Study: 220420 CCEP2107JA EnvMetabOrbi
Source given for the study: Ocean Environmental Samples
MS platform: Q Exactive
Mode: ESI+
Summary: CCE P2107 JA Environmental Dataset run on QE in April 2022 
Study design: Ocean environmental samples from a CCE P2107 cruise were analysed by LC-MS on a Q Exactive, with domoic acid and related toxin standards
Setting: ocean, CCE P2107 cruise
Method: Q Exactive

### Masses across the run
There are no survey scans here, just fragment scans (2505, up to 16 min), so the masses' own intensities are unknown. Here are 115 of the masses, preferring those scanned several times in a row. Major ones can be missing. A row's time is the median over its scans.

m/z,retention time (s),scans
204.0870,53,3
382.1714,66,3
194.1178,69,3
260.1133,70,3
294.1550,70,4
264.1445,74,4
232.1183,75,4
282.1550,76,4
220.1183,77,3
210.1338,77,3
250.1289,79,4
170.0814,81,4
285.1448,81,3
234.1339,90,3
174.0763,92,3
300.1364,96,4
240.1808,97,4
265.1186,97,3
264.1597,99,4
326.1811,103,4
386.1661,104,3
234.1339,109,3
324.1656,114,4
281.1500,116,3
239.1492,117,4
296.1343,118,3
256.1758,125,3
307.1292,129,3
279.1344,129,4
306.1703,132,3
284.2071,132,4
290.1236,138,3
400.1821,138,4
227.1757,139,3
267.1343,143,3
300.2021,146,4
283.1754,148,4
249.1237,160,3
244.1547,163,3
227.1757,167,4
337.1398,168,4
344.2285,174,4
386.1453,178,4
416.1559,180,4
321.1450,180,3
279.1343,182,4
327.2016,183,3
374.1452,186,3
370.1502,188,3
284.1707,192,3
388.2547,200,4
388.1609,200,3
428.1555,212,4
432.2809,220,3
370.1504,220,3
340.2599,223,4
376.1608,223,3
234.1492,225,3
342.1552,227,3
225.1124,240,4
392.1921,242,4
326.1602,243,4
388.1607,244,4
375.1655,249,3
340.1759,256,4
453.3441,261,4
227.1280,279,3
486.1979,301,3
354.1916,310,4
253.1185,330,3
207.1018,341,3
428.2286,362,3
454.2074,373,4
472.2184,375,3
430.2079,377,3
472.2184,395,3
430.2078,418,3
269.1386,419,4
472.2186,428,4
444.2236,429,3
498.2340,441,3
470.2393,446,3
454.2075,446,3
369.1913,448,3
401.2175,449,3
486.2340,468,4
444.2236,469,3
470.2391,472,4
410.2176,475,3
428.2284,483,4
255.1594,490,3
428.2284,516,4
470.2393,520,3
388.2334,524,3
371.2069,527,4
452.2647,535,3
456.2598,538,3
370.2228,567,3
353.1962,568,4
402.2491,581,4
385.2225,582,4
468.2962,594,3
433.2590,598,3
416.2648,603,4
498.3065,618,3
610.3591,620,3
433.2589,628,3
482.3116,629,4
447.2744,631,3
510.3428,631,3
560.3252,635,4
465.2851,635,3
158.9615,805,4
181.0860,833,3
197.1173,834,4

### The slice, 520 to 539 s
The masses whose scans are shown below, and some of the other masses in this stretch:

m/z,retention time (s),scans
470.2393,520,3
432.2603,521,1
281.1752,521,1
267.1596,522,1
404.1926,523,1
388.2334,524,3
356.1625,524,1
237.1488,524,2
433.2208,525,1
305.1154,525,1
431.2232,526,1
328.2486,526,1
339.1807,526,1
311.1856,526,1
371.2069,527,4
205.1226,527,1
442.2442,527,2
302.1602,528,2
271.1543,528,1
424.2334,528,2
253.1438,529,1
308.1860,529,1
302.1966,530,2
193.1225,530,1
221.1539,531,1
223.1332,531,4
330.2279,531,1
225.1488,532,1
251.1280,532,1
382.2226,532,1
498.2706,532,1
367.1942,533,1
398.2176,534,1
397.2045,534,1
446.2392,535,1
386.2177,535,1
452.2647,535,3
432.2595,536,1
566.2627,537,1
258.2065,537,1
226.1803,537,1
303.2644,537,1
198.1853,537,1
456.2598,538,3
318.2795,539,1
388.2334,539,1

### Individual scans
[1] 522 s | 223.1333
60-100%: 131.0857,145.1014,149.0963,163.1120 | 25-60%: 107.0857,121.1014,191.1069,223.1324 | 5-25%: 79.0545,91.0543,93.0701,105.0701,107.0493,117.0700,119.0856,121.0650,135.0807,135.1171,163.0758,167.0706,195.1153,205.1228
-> Level 3: related to the [M+H]+ ion of Methyl jasmonate, CCC=CCC1C(=O)CCC1CC(=O)OC, with -H2 (-2.0157 Da). Ion C13H19O3+, neutral C13H18O3. Most simply two fewer hydrogens (one more ring or double bond), position undetermined. The scaffold is a hypothesis.
Peaks: 79.0545 C6H7+; 91.0543 C7H7+; 93.0701 C7H9+; 105.0701 C8H9+; 107.0493 C7H7O+; 107.0857 C8H11+; 117.0700 C9H9+; 119.0856 C9H11+; 121.0650 C8H9O+; 121.1014 C9H13+; 131.0857 C10H11+ loss of C3H8O3; 145.1014 C11H13+ loss of C2H6O3; 149.0963 C10H13O+ loss of C3H6O2; 163.0758 C10H11O2+ loss of C3H8O; 163.1120 C11H15O+ loss of C2H4O2; 167.0706 C9H11O3+ loss of C4H8; 191.1069 C12H15O2+ loss of CH4O; 205.1228 C13H17O2+ loss of H2O; 223.1324 precursor

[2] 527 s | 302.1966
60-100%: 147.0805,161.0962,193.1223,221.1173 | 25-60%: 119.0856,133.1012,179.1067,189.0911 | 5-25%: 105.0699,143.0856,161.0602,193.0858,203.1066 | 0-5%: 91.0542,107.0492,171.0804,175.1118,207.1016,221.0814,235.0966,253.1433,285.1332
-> C15H28NO5+; most likely C15H24O5 as [M+NH4]+. No structure assigned. (p = 1.00).
Peaks: 105.0699 C8H9+; 119.0856 C9H11+; 133.1012 C10H13+; 143.0856 C11H11+; 147.0805 C10H11O+; 161.0602 C10H9O2+; 161.0962 C11H13O+; 175.1118 C12H15O+; 189.0911 C12H13O2+; 193.1223 C12H17O2+; 203.1066 C13H15O2+; 207.1016 C12H15O3+; 221.1173 C13H17O3+; 253.1433 C14H21O4+
Candidates for C15H24O5 [M+NH4]+, with the chance of each: methyl (5Z,8E)-8-acetyl-10,10-dimethoxydeca-5,8-dienoate, COC(=O)CCCC=CCC(=CC(OC)OC)C(C)=O, p=0.10; something else, p=0.90

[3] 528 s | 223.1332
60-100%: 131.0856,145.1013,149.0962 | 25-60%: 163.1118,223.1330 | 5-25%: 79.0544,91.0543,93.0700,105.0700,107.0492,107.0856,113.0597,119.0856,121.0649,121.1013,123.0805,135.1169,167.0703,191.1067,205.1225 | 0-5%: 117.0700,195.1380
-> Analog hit: Methyl jasmonate | CCC=CCC1C(=O)CCC1CC(=O)OC | [M+H]+ | delta -2.0157 | -H2. Formula C13H18O3, [M+H]+. Suggests two fewer hydrogens (one more ring or double bond). The link is tentative.
Peaks: 79.0544 C6H7+; 91.0543 C7H7+; 93.0700 C7H9+; 105.0700 C8H9+; 107.0492 C7H7O+; 107.0856 C8H11+; 117.0700 C9H9+; 119.0856 C9H11+; 121.0649 C8H9O+; 121.1013 C9H13+; 123.0805 C8H11O+; 131.0856 C10H11+ loss of C3H8O3; 145.1013 C11H13+ loss of C2H6O3; 149.0962 C10H13O+ loss of C3H6O2; 163.1118 C11H15O+ loss of C2H4O2; 167.0703 C9H11O3+ loss of C4H8; 191.1067 C12H15O2+ loss of CH4O; 195.1380 C12H19O2+ loss of CO; 205.1225 C13H17O2+ loss of H2O; 223.1330 precursor

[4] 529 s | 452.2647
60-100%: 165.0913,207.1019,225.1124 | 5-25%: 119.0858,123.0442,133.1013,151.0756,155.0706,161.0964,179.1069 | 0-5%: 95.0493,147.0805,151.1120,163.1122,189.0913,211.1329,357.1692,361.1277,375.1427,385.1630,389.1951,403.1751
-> C24H38NO7+; most likely C24H34O7 as [M+NH4]+. No structure assigned. (p = 0.94).
Peaks: 95.0493 C6H7O+; 119.0858 C9H11+; 123.0442 C7H7O2+; 133.1013 C10H13+; 147.0805 C10H11O+; 151.0756 C9H11O2+; 151.1120 C10H15O+; 155.0706 C8H11O3+; 161.0964 C11H13O+; 165.0913 C10H13O2+; 179.1069 C11H15O2+; 207.1019 C12H15O3+; 225.1124 C12H17O4+

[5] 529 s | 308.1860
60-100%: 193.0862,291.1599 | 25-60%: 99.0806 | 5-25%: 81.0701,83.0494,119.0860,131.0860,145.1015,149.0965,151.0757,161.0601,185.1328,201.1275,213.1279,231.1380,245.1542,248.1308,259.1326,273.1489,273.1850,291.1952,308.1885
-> C17H26NO4+; most likely C17H22O4 as [M+NH4]+. No structure assigned. (p = 0.95).
Peaks: 81.0701 C6H9+; 83.0494 C5H7O+; 99.0806 C6H11O+; 119.0860 C9H11+; 131.0860 C10H11+; 145.1015 C11H13+; 149.0965 C10H13O+; 151.0757 C9H11O2+; 161.0601 C10H9O2+; 185.1328 C14H17+; 193.0862 C11H13O3+; 201.1275 C14H17O+; 213.1279 C15H17O+; 231.1380 C15H19O2+ loss of C2H7NO2; 245.1542 C16H21O2+ loss of CH5NO2; 259.1326 C16H19O3+; 273.1489 C17H21O3+ loss of H2O + NH3; 291.1599 C17H23O4+ loss of NH3; 308.1885 precursor

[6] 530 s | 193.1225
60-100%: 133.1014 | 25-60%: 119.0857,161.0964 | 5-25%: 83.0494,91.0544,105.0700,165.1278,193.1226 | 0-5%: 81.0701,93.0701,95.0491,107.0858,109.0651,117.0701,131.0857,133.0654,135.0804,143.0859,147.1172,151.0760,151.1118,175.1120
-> The ion is C12H17O2+. Possibly formed in the source. (p = 1.00).
Peaks: 83.0494 C5H7O+; 91.0544 C7H7+; 105.0700 C8H9+ loss of C4H8O2; 119.0857 C9H11+ loss of C3H6O2; 133.1014 C10H13+ loss of C2H4O2; 161.0964 C11H13O+ loss of CH4O; 165.1278 C11H17O+ loss of CO; 193.1226 precursor

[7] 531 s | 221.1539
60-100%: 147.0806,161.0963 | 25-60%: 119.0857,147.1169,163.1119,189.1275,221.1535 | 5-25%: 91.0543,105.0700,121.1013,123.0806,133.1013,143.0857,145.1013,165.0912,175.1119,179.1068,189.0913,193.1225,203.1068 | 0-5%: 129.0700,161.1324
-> The ion is C14H21O2+. (p = 1.00).
Peaks: 91.0543 C7H7+; 105.0700 C8H9+; 119.0857 C9H11+; 121.1013 C9H13+; 123.0806 C8H11O+ loss of C6H10O; 133.1013 C10H13+ loss of C4H8O2; 143.0857 C11H11+; 145.1013 C11H13+ loss of C3H8O2; 147.0806 C10H11O+ loss of C4H10O; 147.1169 C11H15+ loss of C3H6O2; 161.0963 C11H13O+ loss of C3H8O; 161.1324 C12H17+ loss of C2H4O2; 163.1119 C11H15O+ loss of C3H6O; 165.0912 C10H13O2+ loss of C4H8; 175.1119 C12H15O+ loss of C2H6O; 179.1068 C11H15O2+ loss of C3H6; 189.1275 C13H17O+ loss of CH4O; 193.1225 C12H17O2+ loss of C2H4; 221.1535 precursor

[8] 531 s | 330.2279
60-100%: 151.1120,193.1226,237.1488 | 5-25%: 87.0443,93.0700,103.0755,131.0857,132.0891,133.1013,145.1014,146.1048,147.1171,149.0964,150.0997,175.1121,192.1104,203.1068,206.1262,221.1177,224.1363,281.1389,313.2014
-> [M+NH4]+ of C17H28O5; a weak lead is CCC=CCC1C(=O)CCC1CC(=O)OCCOCCOC or something close to it. (p = 0.52).
Peaks: 87.0443 C4H7O2+; 93.0700 C7H9+; 103.0755 C5H11O2+; 131.0857 C10H11+; 133.1013 C10H13+; 145.1014 C11H13+; 147.1171 C11H15+; 149.0964 C10H13O+; 151.1120 C10H15O+; 175.1121 C12H15O+; 237.1488 C14H21O3+; 313.2014 C17H29O5+ loss of NH3
Candidates for C17H28O5 [M+NH4]+, with the chance of each: CCC=CCC1C(=O)CCC1CC(=O)OCCOCCOC, p=0.37; something else, p=0.63

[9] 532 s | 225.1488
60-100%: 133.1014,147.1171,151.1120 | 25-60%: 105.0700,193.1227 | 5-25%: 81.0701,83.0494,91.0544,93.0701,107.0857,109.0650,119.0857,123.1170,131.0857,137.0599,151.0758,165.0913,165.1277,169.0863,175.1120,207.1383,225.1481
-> The ion is C13H21O3+. (p = 1.00).
Peaks: 81.0701 C6H9+; 83.0494 C5H7O+; 91.0544 C7H7+; 93.0701 C7H9+; 105.0700 C8H9+; 107.0857 C8H11+; 109.0650 C7H9O+; 119.0857 C9H11+; 123.1170 C9H15+; 131.0857 C10H11+; 133.1014 C10H13+ loss of C3H8O3; 137.0599 C8H9O2+ loss of C5H12O; 147.1171 C11H15+ loss of C2H6O3; 151.0758 C9H11O2+ loss of C4H10O; 151.1120 C10H15O+ loss of C3H6O2; 165.0913 C10H13O2+ loss of C3H8O; 165.1277 C11H17O+ loss of C2H4O2; 169.0863 C9H13O3+ loss of C4H8; 175.1120 C12H15O+; 193.1227 C12H17O2+ loss of CH4O; 207.1383 C13H19O2+ loss of H2O; 225.1481 precursor

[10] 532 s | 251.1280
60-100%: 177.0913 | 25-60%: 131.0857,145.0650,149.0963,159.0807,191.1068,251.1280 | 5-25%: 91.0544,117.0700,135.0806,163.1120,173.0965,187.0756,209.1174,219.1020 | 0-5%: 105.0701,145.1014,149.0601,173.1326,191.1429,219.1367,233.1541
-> The ion is C14H19O4+. (p = 1.00).
Peaks: 91.0544 C7H7+; 105.0701 C8H9+; 117.0700 C9H9+; 131.0857 C10H11+; 135.0806 C9H11O+; 145.0650 C10H9O+; 145.1014 C11H13+; 149.0601 C9H9O2+; 149.0963 C10H13O+; 159.0807 C11H11O+ loss of C3H8O3; 163.1120 C11H15O+ loss of C3H4O3; 173.0965 C12H13O+ loss of C2H6O3; 177.0913 C11H13O2+ loss of C3H6O2; 187.0756 C12H11O2+; 191.1068 C12H15O2+ loss of C2H4O2; 209.1174 C12H17O3+ loss of C2H2O; 219.1020 C13H15O3+ loss of CH4O; 251.1280 precursor

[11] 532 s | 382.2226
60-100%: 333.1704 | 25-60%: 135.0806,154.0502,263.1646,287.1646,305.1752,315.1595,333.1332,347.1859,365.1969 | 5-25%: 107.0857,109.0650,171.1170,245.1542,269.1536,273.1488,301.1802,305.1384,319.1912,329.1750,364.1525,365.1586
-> The ion is C20H32NO6+. (p = 1.00).
Peaks: 107.0857 C8H11+; 109.0650 C7H9O+; 135.0806 C9H11O+; 154.0502 C7H8NO3+; 171.1170 C13H15+; 245.1542 C16H21O2+; 263.1646 C16H23O3+; 269.1536 C18H21O2+; 273.1488 C17H21O3+; 287.1646 C18H23O3+; 301.1802 C19H25O3+; 305.1384 C17H21O5+; 305.1752 C18H25O4+ loss of C2H7NO2; 315.1595 C19H23O4+; 319.1912 C19H27O4+ loss of CH5NO2; 329.1750 C20H25O4+ loss of 2 H2O + NH3; 333.1704 C19H25O5+; 347.1859 C20H27O5+ loss of H2O + NH3; 365.1969 C20H29O6+ loss of NH3

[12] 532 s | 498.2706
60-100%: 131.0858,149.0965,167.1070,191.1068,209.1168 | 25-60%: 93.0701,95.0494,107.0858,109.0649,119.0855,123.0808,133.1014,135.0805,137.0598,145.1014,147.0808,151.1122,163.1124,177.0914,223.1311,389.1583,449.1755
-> The ion is C25H40NO9+. (p = 0.97).
Peaks: 93.0701 C7H9+; 95.0494 C6H7O+; 107.0858 C8H11+; 109.0649 C7H9O+; 119.0855 C9H11+; 123.0808 C8H11O+; 131.0858 C10H11+; 133.1014 C10H13+; 135.0805 C9H11O+; 137.0598 C8H9O2+; 145.1014 C11H13+; 147.0808 C10H11O+; 149.0965 C10H13O+; 151.1122 C10H15O+; 163.1124 C11H15O+; 167.1070 C10H15O2+; 177.0914 C11H13O2+; 191.1068 C12H15O2+; 209.1168 C12H17O3+

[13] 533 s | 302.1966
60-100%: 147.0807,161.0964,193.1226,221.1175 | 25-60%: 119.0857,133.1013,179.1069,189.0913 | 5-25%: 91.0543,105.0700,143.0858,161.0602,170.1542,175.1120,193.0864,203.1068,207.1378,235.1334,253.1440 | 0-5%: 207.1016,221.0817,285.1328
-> C15H28NO5+; most likely C15H24O5 as [M+NH4]+. No structure assigned. (p = 0.99).
Peaks: 91.0543 C7H7+; 105.0700 C8H9+; 119.0857 C9H11+; 133.1013 C10H13+; 143.0858 C11H11+; 147.0807 C10H11O+; 161.0602 C10H9O2+; 161.0964 C11H13O+; 170.1542 C10H20NO+; 175.1120 C12H15O+; 189.0913 C12H13O2+; 193.1226 C12H17O2+; 203.1068 C13H15O2+; 207.1016 C12H15O3+; 207.1378 C13H19O2+; 221.1175 C13H17O3+; 235.1334 C14H19O3+; 253.1440 C14H21O4+
Candidates for C15H24O5 [M+NH4]+, with the chance of each: methyl (5Z,8E)-8-acetyl-10,10-dimethoxydeca-5,8-dienoate, COC(=O)CCCC=CCC(=CC(OC)OC)C(C)=O, p=0.10; something else, p=0.90

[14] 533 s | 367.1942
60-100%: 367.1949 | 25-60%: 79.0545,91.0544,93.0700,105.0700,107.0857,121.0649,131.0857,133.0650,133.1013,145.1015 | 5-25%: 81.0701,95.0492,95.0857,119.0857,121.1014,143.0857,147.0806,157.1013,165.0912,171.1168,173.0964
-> Formula only (level 4): C20H30O4S, [M+H]+.
Peaks: 79.0545 C6H7+; 81.0701 C6H9+; 91.0544 C7H7+; 93.0700 C7H9+; 95.0492 C6H7O+; 95.0857 C7H11+; 105.0700 C8H9+; 107.0857 C8H11+; 119.0857 C9H11+; 121.0649 C8H9O+; 121.1014 C9H13+; 131.0857 C10H11+; 133.0650 C9H9O+; 133.1013 C10H13+; 143.0857 C11H11+; 145.1015 C11H13+; 147.0806 C10H11O+; 157.1013 C12H13+; 165.0912 C10H13O2+; 171.1168 C13H15+; 173.0964 C12H13O+; 367.1949 precursor

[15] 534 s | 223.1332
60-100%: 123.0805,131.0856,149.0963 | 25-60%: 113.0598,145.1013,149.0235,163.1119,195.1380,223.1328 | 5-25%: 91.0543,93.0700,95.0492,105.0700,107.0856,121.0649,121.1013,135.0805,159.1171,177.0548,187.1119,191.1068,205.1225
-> The ion is C13H19O3+. (p = 1.00).
Peaks: 91.0543 C7H7+; 93.0700 C7H9+; 95.0492 C6H7O+; 105.0700 C8H9+; 107.0856 C8H11+; 113.0598 C6H9O2+; 121.0649 C8H9O+; 121.1013 C9H13+; 123.0805 C8H11O+; 131.0856 C10H11+ loss of C3H8O3; 135.0805 C9H11O+ loss of C4H8O2; 145.1013 C11H13+ loss of C2H6O3; 149.0963 C10H13O+ loss of C3H6O2; 159.1171 C12H15+ loss of CH2O2 + H2O; 163.1119 C11H15O+ loss of C2H4O2; 187.1119 C13H15O+ loss of 2 H2O; 191.1068 C12H15O2+ loss of CH4O; 195.1380 C12H19O2+ loss of CO; 205.1225 C13H17O2+ loss of H2O; 223.1328 precursor

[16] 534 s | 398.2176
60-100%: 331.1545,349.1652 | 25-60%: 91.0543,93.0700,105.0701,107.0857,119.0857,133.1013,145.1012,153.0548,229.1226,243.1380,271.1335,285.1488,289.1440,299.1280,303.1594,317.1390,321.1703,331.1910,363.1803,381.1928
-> Losses from the precursor: H2O + NH3 to 363.1803. Ranked ion formulas (unconfirmed): C20H32NO7+, score 0.82. If right, neutral C20H28O7, [M+NH4]+. Assuming C20H32NO7+: assigned ions: 363.1803 C20H27O6+, 349.1652 C19H25O6+, 331.1545 C19H23O5+, 321.1703 C18H25O5+, 317.1390 C18H21O5+, 303.1594 C18H23O4+, 299.1280 C18H19O4+, 289.1440 C17H21O4+, 285.1488 C18H21O3+, 271.1335 C17H19O3+, 153.0548 C8H9O3+, 145.1012 C11H13+, 133.1013 C10H13+, 119.0857 C9H11+, 107.0857 C8H11+, 105.0701 C8H9+, 93.0700 C7H9+, 91.0543 C7H7+. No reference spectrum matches.

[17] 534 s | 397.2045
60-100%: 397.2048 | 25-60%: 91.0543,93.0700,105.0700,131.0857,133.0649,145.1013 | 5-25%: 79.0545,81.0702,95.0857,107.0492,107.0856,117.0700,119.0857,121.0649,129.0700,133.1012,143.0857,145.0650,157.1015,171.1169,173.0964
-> Ranked ion formulas (unconfirmed): C21H33O5S+, score 0.54; C24H30ClN2O+, score 0.17. Assuming C21H33O5S+: peaks explained: 173.0964 C12H13O+, 171.1169 C13H15+, 157.1015 C12H13+, 145.1013 C11H13+, 145.0650 C10H9O+, 143.0857 C11H11+, 133.1012 C10H13+, 133.0649 C9H9O+, 131.0857 C10H11+, 129.0700 C10H9+, 121.0649 C8H9O+, 119.0857 C9H11+, 117.0700 C9H9+, 107.0856 C8H11+, 107.0492 C7H7O+, 105.0700 C8H9+, 95.0857 C7H11+, 93.0700 C7H9+, 91.0543 C7H7+, 81.0702 C6H9+, 79.0545 C6H7+. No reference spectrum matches.

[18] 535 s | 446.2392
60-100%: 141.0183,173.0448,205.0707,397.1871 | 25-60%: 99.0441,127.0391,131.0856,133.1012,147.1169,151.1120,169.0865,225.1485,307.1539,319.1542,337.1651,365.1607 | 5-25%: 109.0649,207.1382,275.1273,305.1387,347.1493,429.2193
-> Tentative composition C21H36NO9+. (p = 0.59).
Peaks: 99.0441 C5H7O2+; 109.0649 C7H9O+; 127.0391 C6H7O3+; 131.0856 C10H11+; 133.1012 C10H13+; 141.0183 C6H5O4+; 147.1169 C11H15+; 151.1120 C10H15O+; 169.0865 C9H13O3+; 173.0448 C7H9O5+; 205.0707 C8H13O6+; 207.1382 C13H19O2+; 225.1485 C13H21O3+; 319.1542 C18H23O5+; 337.1651 C18H25O6+; 347.1493 C19H23O6+; 365.1607 C19H25O7+; 397.1871 C20H29O8+

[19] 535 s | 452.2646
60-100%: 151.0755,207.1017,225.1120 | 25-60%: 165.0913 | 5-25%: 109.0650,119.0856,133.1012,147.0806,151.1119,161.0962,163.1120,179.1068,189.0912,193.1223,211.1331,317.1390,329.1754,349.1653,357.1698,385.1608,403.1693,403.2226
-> C24H38NO7+; most likely C24H34O7 as [M+NH4]+. No structure assigned. (p = 0.94).
Peaks: 109.0650 C7H9O+; 119.0856 C9H11+; 133.1012 C10H13+; 147.0806 C10H11O+; 151.0755 C9H11O2+; 151.1119 C10H15O+; 161.0962 C11H13O+; 163.1120 C11H15O+; 165.0913 C10H13O2+; 179.1068 C11H15O2+; 189.0912 C12H13O2+; 193.1223 C12H17O2+; 207.1017 C12H15O3+; 211.1331 C12H19O3+; 225.1120 C12H17O4+; 349.1653 C19H25O6+; 357.1698 C21H25O5+

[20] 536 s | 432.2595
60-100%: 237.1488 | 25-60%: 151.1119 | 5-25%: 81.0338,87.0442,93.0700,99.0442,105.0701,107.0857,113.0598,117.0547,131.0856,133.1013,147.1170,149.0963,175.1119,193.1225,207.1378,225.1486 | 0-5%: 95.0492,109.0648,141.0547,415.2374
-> C21H38NO8+; most likely C21H34O8 as [M+NH4]+. No structure assigned. (p = 0.96).
Peaks: 81.0338 C5H5O+; 87.0442 C4H7O2+; 93.0700 C7H9+; 95.0492 C6H7O+; 99.0442 C5H7O2+; 105.0701 C8H9+; 107.0857 C8H11+; 109.0648 C7H9O+; 113.0598 C6H9O2+; 117.0547 C5H9O3+; 131.0856 C10H11+; 133.1013 C10H13+; 147.1170 C11H15+; 149.0963 C10H13O+; 151.1119 C10H15O+; 175.1119 C12H15O+; 193.1225 C12H17O2+; 207.1378 C13H19O2+; 225.1486 C13H21O3+; 237.1488 C14H21O3+

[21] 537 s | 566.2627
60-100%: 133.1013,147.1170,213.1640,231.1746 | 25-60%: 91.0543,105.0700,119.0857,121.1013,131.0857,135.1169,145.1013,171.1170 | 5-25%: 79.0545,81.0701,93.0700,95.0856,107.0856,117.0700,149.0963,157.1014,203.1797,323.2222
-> A weak lead: SQMG 16:4, C25H40O11S, [M+NH4]+. (p = 0.56).
Peaks: 79.0545 C6H7+; 81.0701 C6H9+; 91.0543 C7H7+; 93.0700 C7H9+; 95.0856 C7H11+; 105.0700 C8H9+; 107.0856 C8H11+; 117.0700 C9H9+; 119.0857 C9H11+; 121.1013 C9H13+; 131.0857 C10H11+; 133.1013 C10H13+; 135.1169 C10H15+; 145.1013 C11H13+; 147.1170 C11H15+; 149.0963 C10H13O+; 157.1014 C12H13+; 171.1170 C13H15+; 203.1797 C15H23+; 213.1640 C16H21+; 231.1746 C16H23O+; 323.2222 C19H31O4+

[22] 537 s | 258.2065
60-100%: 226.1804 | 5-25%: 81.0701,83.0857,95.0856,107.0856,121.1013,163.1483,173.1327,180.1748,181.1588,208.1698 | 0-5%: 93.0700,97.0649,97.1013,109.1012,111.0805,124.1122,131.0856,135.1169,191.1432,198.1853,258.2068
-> The ion is C14H28NO3+. (p = 1.00). Class: Fatty Acyls.
Peaks: 81.0701 C6H9+; 83.0857 C6H11+; 95.0856 C7H11+; 97.1013 C7H13+; 107.0856 C8H11+; 121.1013 C9H13+; 163.1483 C12H19+; 173.1327 C13H17+; 180.1748 C12H22N+ loss of C2H6O3; 181.1588 C12H21O+ loss of C2H7NO2; 208.1698 C13H22NO+; 226.1804 C13H24NO2+ loss of CH4O; 258.2068 precursor

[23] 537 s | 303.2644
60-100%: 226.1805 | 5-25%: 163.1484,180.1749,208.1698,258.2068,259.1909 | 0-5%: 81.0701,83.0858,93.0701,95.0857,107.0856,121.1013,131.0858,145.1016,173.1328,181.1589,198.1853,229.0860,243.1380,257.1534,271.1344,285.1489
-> Tentative composition C16H35N2O3+. (p = 0.60).
Peaks: 163.1484 C12H19+; 208.1698 C13H22NO+; 226.1805 C13H24NO2+; 258.2068 C14H28NO3+ loss of C2H7N

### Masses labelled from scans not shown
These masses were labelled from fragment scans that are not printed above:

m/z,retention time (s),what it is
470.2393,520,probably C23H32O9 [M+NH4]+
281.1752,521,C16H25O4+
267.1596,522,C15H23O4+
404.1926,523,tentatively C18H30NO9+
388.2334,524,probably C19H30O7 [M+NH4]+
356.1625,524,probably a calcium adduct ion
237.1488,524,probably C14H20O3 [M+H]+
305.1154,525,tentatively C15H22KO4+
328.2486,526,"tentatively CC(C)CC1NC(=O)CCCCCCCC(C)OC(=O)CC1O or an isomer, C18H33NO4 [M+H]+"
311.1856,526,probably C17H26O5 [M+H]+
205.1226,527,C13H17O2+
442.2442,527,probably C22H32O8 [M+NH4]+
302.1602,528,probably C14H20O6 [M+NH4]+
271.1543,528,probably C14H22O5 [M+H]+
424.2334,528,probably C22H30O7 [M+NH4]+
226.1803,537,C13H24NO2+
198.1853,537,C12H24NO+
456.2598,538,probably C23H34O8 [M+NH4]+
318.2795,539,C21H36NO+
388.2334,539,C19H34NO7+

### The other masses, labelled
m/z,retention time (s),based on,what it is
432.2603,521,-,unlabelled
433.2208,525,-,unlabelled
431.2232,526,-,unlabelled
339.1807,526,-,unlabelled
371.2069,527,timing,probably [M+H]+ of the molecule that gives 388.2334 (C19H30O7)
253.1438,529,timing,probably [M+H-H2O]+ of the molecule that gives 271.1543 (C14H22O5)
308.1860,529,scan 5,probably C17H22O4 [M+NH4]+
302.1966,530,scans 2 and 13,probably C15H24O5 [M+NH4]+
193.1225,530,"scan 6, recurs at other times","C12H17O2+ (perhaps background, or a peak's tail)"
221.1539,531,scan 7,C14H21O2+
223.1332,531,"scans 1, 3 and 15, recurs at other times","probably C13H18O3 [M+H]+ (perhaps background, or a peak's tail)"
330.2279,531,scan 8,"tentatively CCC=CCC1C(=O)CCC1CC(=O)OCCOCCOC or an isomer, C17H28O5 [M+NH4]+"
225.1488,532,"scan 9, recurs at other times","C13H21O3+ (perhaps background, or a peak's tail)"
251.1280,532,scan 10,C14H19O4+
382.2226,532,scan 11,C20H32NO6+
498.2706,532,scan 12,C25H40NO9+
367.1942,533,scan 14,probably C20H30O4S [M+H]+
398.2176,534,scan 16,unlabelled
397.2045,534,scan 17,unlabelled
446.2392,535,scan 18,tentatively C21H36NO9+
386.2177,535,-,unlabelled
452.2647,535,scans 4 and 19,probably C24H34O7 [M+NH4]+
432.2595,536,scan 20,probably C21H34O8 [M+NH4]+
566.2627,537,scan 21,"tentatively SQMG 16:4, C25H40O11S [M+NH4]+"
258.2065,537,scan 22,C14H28NO3+
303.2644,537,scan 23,tentatively C16H35N2O3+

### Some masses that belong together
- At 524 s, 2 masses probably come from one molecule, C19H30O7: 388.2334 [M+NH4]+ and 371.2069 [M+H]+.
- At 528 s, 2 masses probably come from one molecule, C14H22O5: 271.1543 [M+H]+ and 253.1438 [M+H-H2O]+.